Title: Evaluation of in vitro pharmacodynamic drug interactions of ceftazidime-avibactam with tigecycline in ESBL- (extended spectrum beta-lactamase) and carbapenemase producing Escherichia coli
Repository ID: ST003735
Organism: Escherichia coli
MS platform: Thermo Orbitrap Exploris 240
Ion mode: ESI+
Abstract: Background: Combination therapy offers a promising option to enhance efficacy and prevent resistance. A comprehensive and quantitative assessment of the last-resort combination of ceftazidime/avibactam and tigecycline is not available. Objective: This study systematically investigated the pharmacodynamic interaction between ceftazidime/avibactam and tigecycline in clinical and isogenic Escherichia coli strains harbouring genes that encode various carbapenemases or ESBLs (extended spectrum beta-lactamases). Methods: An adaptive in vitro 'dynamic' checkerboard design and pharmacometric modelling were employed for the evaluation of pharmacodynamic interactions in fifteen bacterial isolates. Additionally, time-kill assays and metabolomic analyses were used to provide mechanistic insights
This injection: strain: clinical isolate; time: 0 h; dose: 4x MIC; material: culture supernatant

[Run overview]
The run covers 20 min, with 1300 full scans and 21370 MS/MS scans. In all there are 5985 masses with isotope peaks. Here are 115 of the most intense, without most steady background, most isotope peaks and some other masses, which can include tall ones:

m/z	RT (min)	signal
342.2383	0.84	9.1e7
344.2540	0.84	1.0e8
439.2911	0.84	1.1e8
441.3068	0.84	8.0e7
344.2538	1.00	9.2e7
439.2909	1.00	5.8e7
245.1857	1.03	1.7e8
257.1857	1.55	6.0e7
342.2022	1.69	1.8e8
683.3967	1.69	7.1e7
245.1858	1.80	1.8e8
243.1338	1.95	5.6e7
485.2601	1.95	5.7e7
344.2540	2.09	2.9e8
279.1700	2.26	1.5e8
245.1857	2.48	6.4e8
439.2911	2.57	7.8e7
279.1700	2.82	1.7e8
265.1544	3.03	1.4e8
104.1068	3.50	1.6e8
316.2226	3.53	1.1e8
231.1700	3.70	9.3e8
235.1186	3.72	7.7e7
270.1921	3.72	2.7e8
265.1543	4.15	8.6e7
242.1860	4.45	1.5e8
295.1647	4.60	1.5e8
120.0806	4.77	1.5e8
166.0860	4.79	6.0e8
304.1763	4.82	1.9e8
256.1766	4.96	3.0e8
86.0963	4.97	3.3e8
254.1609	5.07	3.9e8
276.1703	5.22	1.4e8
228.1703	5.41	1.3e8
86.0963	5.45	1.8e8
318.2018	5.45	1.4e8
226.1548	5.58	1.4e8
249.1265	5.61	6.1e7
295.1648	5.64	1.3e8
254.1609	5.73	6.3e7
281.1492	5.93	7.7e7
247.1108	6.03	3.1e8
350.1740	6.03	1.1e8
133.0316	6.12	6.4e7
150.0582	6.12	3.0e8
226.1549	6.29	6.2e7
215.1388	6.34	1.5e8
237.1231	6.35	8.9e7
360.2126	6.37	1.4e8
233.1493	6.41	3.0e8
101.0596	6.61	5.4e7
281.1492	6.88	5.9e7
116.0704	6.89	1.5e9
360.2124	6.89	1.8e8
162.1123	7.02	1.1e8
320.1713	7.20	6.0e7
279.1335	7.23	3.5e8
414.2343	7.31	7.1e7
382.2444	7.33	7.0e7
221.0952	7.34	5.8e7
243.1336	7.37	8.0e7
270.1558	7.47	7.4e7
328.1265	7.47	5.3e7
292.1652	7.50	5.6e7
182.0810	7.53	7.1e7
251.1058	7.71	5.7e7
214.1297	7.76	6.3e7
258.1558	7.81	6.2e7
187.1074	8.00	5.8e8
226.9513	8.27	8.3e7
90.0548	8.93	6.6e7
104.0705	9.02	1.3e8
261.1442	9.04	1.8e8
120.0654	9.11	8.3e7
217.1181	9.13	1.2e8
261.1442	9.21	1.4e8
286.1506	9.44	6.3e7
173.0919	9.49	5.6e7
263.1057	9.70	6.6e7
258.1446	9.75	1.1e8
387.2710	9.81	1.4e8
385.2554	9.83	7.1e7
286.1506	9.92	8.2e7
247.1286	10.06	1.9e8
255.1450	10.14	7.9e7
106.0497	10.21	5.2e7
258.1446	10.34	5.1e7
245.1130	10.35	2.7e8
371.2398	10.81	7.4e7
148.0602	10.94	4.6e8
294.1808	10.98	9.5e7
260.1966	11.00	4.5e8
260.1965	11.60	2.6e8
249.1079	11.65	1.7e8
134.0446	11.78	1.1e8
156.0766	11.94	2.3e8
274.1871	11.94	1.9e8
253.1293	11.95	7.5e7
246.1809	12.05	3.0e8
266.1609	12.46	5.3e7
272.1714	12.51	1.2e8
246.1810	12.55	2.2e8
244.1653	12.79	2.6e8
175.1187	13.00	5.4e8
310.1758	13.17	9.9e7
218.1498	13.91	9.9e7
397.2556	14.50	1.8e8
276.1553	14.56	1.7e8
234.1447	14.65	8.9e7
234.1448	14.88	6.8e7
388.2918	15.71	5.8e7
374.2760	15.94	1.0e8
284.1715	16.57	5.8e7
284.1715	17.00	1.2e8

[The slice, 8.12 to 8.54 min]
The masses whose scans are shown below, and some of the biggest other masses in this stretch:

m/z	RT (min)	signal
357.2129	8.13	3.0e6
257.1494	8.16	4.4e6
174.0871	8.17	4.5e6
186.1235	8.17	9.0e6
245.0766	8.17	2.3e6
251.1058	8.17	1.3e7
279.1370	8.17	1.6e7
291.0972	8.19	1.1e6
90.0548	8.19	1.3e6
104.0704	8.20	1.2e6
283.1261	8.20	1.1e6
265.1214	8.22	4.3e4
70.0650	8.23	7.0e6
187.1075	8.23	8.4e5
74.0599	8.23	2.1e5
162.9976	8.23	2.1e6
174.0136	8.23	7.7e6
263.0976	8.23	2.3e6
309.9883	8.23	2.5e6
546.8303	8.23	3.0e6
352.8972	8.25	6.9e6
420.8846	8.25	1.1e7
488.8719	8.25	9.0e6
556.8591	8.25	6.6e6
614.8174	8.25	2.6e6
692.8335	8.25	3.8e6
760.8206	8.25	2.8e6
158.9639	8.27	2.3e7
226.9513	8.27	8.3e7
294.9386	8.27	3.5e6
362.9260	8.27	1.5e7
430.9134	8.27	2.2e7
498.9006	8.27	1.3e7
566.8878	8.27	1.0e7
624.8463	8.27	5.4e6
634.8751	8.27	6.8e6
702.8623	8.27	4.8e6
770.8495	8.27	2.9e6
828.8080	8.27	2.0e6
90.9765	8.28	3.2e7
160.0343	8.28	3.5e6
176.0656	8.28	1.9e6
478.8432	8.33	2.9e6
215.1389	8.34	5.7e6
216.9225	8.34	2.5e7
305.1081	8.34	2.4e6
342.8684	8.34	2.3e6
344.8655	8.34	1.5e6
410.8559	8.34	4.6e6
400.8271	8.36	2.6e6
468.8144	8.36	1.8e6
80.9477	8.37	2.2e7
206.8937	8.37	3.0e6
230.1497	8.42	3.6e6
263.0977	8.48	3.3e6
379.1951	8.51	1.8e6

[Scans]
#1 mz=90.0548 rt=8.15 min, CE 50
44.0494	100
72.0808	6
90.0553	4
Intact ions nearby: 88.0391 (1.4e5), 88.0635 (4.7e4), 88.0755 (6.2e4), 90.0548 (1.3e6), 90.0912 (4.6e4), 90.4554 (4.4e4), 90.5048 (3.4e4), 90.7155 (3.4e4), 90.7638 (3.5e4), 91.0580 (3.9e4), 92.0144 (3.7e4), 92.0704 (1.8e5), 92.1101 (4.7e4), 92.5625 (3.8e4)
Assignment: Neutral losses: CH2O2 to 44.0494. [M+H]+ of C3H7NO2; best candidate, uncertain: Alanine, CC(N)C(=O)O. Likely class: Carboxylic acids and derivatives.
Chance of each structure for C3H7NO2 [M+H]+: Alanine, CC(N)C(=O)O, p=0.51; Sarcosine, CNCC(=O)O, p=0.13; not listed, p=0.36

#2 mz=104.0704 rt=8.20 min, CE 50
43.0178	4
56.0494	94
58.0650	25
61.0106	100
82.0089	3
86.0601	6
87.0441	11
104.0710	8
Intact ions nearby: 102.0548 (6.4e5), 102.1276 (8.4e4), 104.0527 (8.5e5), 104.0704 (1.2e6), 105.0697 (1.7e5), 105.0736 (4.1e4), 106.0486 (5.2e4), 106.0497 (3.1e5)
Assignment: Neutral losses: NH3 to 87.0441, CH2O2 to 58.0650. Fragments: 87.0441 C4H7O2+, 86.0601 C4H8NO+, 58.0650 C3H8N+, 56.0494 C3H6N+. Likely formula C4H9NO2 ([M+H]+, ion C4H10NO2+).
Chance of each structure for C4H9NO2 [M+H]+: (3-aminooxetan-3-yl)methanol, NC1(CO)COC1, p=0.11; not listed, p=0.89

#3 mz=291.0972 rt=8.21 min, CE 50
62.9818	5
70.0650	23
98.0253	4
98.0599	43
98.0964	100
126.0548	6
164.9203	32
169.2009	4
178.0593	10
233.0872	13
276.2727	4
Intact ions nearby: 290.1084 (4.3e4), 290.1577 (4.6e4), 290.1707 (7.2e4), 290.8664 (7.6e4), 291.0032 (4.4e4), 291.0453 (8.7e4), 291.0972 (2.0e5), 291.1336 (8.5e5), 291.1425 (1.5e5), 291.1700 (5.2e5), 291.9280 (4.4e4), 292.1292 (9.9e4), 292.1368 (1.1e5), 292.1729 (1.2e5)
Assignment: Ion formula C14H15N2O5+; adduct and structure open. A better scan would help confirm this. The spectrum may be mixed.

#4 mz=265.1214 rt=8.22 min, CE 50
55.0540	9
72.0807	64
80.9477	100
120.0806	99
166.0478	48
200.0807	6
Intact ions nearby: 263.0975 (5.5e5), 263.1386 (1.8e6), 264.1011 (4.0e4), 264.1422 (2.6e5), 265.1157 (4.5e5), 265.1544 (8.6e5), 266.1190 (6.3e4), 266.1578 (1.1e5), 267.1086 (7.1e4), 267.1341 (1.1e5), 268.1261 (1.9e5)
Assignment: Likely formula C10H20N2O4S ([M+H]+, ion C10H21N2O4S+). Likely class: Carboxylic acids and derivatives. A better scan would help confirm this. The spectrum may be mixed.
Chance of each structure for C10H20N2O4S [M+H]+: CC(C)C(NC(=O)C(N)CCS(C)=O)C(=O)O (in silico), p=0.12; CC(C)C(N)C(=O)NC(CC[S+](C)[O-])C(=O)O, p=0.07; not listed, p=0.81

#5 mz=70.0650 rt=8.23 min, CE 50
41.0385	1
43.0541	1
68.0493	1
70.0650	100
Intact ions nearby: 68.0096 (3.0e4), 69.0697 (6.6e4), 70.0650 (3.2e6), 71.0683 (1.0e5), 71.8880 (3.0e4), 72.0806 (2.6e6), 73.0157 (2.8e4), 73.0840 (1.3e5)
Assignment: Neutral losses: HCN to 43.0541. Assigned ions: 43.0541 C3H7+, 41.0385 C3H5+. Ion formula C4H8N+; adduct and structure open. May be an in-source fragment.

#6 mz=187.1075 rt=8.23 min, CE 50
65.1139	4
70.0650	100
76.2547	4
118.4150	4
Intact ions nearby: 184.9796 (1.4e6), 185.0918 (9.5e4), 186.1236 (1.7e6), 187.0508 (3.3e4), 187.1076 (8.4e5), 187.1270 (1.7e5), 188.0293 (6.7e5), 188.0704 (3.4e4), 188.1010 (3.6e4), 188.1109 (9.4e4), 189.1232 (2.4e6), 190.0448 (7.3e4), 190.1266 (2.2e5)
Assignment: Likely formula C8H14N2O3 ([M+H]+, ion C8H15N2O3+). Likely class: Carboxylic acids and derivatives. A better scan would help confirm this.
Chance of each structure for C8H14N2O3 [M+H]+: Alanyl-proline, CC(N)C(=O)N1CCCC1C(=O)O, p=0.29; Methyl prolylglycinate, COC(=O)CNC(=O)C1CCCN1, p=0.04; not listed, p=0.67

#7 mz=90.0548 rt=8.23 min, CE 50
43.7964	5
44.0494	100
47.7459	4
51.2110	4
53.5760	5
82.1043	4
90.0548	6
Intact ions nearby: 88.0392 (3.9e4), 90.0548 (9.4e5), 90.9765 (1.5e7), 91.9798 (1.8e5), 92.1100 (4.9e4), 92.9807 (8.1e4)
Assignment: Neutral losses: CH2O2 to 44.0494. [M+H]+ of C3H7NO2; best candidate, uncertain: Alanine, CC(N)C(=O)O. Likely class: Carboxylic acids and derivatives.
Chance of each structure for C3H7NO2 [M+H]+: Alanine, CC(N)C(=O)O, p=0.51; Sarcosine, CNCC(=O)O, p=0.13; not listed, p=0.36

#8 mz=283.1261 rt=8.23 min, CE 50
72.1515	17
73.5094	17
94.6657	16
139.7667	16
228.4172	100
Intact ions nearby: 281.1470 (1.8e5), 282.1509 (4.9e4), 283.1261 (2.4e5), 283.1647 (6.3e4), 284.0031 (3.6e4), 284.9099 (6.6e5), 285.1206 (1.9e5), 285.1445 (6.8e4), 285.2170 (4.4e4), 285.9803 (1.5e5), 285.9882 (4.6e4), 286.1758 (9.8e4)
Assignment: Ion formula C11H20N2NaO5+; adduct and structure open. A better scan would help confirm this. Much of the strong signal is not assigned to this ion.

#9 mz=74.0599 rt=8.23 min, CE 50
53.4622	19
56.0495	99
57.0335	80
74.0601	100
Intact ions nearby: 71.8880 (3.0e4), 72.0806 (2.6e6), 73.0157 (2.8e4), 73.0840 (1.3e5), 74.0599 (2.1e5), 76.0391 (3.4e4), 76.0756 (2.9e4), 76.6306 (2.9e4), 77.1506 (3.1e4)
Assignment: Neutral losses: NH3 to 57.0335, H2O to 56.0495. Peaks explained: 57.0335 C3H5O+, 56.0495 C3H6N+. Likely formula C3H7NO ([M+H]+, ion C3H8NO+).
Chance of each structure for C3H7NO [M+H]+: Aminoacetone, CC(=O)CN, p=0.39; Propanamide, CCC(N)=O, p=0.09; 2-aminoprop-2-en-1-ol, C=C(N)CO, p=0.03; not listed, p=0.49

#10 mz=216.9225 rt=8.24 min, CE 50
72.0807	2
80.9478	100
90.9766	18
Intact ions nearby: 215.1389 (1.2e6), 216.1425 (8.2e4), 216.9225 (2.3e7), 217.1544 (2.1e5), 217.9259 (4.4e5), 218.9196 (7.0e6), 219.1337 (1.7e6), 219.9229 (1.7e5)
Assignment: Reads as salt cluster ion (C2O2ClF3Na3+).

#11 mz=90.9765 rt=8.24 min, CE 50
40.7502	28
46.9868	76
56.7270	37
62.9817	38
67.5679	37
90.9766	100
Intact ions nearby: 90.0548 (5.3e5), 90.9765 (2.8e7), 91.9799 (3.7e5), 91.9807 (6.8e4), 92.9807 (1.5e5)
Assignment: Reads as salt cluster ion. A better scan would help confirm this.

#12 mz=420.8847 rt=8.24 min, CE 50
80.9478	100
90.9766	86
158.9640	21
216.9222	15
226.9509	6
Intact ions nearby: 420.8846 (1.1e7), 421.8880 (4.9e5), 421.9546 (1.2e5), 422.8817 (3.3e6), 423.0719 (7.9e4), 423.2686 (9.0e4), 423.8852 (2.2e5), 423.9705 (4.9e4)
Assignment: Reads as inorganic or metal-containing ion.

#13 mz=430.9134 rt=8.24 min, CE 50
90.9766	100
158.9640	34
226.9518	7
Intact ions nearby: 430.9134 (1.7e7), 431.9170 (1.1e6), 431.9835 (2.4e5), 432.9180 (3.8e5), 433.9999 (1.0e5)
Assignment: Reads as salt cluster ion.

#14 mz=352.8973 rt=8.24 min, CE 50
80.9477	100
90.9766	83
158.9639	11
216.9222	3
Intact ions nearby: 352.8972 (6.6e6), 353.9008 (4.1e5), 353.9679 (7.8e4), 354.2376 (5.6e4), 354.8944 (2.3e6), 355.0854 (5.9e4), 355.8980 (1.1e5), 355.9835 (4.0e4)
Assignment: Reads as inorganic or metal-containing ion.

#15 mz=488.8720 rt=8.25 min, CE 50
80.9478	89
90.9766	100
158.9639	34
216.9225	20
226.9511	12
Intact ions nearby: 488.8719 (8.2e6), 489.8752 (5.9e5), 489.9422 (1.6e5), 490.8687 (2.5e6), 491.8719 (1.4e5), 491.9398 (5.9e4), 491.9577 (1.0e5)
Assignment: Reads as inorganic or metal-containing ion.

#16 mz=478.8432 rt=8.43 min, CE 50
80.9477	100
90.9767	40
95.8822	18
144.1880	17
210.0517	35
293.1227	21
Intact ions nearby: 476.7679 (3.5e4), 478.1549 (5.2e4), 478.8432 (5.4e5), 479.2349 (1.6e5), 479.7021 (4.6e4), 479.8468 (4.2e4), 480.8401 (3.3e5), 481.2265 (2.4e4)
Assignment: Reads as inorganic or metal-containing ion.

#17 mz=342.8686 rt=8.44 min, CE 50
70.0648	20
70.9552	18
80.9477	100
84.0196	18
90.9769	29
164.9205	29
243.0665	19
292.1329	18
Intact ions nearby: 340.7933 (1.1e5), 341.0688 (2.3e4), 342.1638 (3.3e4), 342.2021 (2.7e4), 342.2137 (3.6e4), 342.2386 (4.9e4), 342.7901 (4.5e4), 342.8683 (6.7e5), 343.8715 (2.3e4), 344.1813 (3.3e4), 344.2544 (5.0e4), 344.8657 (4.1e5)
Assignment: Reads as salt cluster ion (C3H3O6Cl2Na6+).

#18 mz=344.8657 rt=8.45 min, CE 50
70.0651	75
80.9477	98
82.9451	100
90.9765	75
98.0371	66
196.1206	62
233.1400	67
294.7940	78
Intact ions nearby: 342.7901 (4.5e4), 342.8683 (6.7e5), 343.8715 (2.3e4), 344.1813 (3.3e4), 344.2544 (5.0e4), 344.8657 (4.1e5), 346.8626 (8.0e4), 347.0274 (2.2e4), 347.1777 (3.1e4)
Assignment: Reads as inorganic or metal-containing ion. A better scan would help confirm this.

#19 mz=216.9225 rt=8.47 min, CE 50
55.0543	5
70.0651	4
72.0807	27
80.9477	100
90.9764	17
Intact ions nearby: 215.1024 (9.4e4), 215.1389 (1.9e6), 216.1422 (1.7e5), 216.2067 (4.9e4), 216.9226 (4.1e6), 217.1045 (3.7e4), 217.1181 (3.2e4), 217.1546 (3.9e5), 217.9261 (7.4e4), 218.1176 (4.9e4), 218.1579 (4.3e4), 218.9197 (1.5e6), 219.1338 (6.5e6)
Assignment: Reads as salt cluster ion (C2O2ClF3Na3+).

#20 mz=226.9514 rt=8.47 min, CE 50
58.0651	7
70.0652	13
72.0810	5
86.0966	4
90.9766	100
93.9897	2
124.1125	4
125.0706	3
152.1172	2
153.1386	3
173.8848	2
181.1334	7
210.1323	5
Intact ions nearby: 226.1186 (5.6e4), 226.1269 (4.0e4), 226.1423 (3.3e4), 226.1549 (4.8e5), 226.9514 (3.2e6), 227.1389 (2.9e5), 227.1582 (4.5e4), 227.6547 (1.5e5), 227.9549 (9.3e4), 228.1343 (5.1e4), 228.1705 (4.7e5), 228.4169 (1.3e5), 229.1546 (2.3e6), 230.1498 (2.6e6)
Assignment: Reads as salt cluster ion. A better scan would help confirm this.

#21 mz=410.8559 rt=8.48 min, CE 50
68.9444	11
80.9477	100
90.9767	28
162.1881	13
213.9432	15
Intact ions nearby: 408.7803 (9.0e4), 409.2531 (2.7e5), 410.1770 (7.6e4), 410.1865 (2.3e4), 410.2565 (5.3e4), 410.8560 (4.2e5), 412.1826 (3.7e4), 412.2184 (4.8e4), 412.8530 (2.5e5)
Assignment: Reads as inorganic or metal-containing ion.

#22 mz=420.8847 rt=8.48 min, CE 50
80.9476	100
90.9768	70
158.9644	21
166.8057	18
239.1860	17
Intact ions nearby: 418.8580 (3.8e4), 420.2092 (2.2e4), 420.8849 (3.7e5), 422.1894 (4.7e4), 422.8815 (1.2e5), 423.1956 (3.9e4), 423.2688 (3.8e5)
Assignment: Reads as inorganic or metal-containing ion.

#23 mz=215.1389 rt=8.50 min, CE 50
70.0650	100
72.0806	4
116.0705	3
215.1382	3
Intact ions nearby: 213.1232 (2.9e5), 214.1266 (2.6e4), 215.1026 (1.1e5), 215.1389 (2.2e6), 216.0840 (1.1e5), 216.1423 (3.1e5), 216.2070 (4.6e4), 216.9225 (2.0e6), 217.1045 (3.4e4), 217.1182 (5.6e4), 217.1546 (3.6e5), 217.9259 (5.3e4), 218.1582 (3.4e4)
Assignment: Fragment formulas: 72.0806 C4H10N+, 70.0650 C4H8N+. [M+H]+ of C10H18N2O3; probably H-Pro-Val-OH, CC(C)C(NC(=O)C1CCCN1)C(=O)O or a near isomer. Likely class: Carboxylic acids and derivatives.

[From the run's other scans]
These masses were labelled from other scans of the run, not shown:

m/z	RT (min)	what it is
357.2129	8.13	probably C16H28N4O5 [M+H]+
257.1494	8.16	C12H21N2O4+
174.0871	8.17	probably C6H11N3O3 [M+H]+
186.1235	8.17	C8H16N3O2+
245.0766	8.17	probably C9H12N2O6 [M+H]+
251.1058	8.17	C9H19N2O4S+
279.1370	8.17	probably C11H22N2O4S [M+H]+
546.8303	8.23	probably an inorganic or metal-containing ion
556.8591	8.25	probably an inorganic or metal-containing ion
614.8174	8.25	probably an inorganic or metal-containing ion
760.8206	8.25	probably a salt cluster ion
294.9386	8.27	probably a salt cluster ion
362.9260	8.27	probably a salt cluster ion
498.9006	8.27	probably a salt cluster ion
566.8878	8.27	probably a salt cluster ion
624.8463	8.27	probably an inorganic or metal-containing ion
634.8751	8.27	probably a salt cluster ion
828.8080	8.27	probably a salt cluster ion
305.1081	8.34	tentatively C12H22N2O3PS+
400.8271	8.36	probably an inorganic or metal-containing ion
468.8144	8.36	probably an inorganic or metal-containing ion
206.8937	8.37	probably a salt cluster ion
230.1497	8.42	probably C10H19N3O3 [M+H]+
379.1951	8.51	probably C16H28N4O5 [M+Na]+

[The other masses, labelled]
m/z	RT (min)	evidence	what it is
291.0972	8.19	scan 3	probably C14H15N2O5+ (the spectrum may be mixed)
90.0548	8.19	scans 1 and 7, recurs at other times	tentatively Alanine, C3H7NO2 [M+H]+ (perhaps background, or a peak's tail)
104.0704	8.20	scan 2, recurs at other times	probably C4H9NO2 [M+H]+ (perhaps background, or a peak's tail)
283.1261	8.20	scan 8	probably C11H20N2NaO5+ (the spectrum may be mixed)
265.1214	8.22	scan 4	probably C10H20N2O4S [M+H]+ (the spectrum may be mixed)
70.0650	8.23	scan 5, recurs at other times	C4H8N+ (perhaps background, or a peak's tail)
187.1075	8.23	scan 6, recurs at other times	probably C8H14N2O3 [M+H]+ (perhaps background, or a peak's tail)
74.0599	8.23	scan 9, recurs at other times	probably C3H7NO [M+H]+ (perhaps background, or a peak's tail)
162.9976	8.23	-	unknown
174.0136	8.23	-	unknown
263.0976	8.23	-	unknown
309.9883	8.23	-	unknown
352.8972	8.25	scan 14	probably an inorganic or metal-containing ion
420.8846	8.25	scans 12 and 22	probably an inorganic or metal-containing ion
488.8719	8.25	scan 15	probably an inorganic or metal-containing ion
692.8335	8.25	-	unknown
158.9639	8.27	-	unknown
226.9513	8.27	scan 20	probably a salt cluster ion
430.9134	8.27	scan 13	probably a salt cluster ion
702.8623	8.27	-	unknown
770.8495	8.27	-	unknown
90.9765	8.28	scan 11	probably a salt cluster ion
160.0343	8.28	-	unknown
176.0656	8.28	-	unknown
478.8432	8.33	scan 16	probably an inorganic or metal-containing ion
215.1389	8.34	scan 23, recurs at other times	likely H-Pro-Val-OH or an isomer, C10H18N2O3 [M+H]+ (perhaps background, or a peak's tail)
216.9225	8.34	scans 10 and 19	probably a salt cluster ion
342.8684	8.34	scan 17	probably a salt cluster ion
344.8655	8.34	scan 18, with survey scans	probably an isotope peak of 342.8684
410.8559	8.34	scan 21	probably an inorganic or metal-containing ion
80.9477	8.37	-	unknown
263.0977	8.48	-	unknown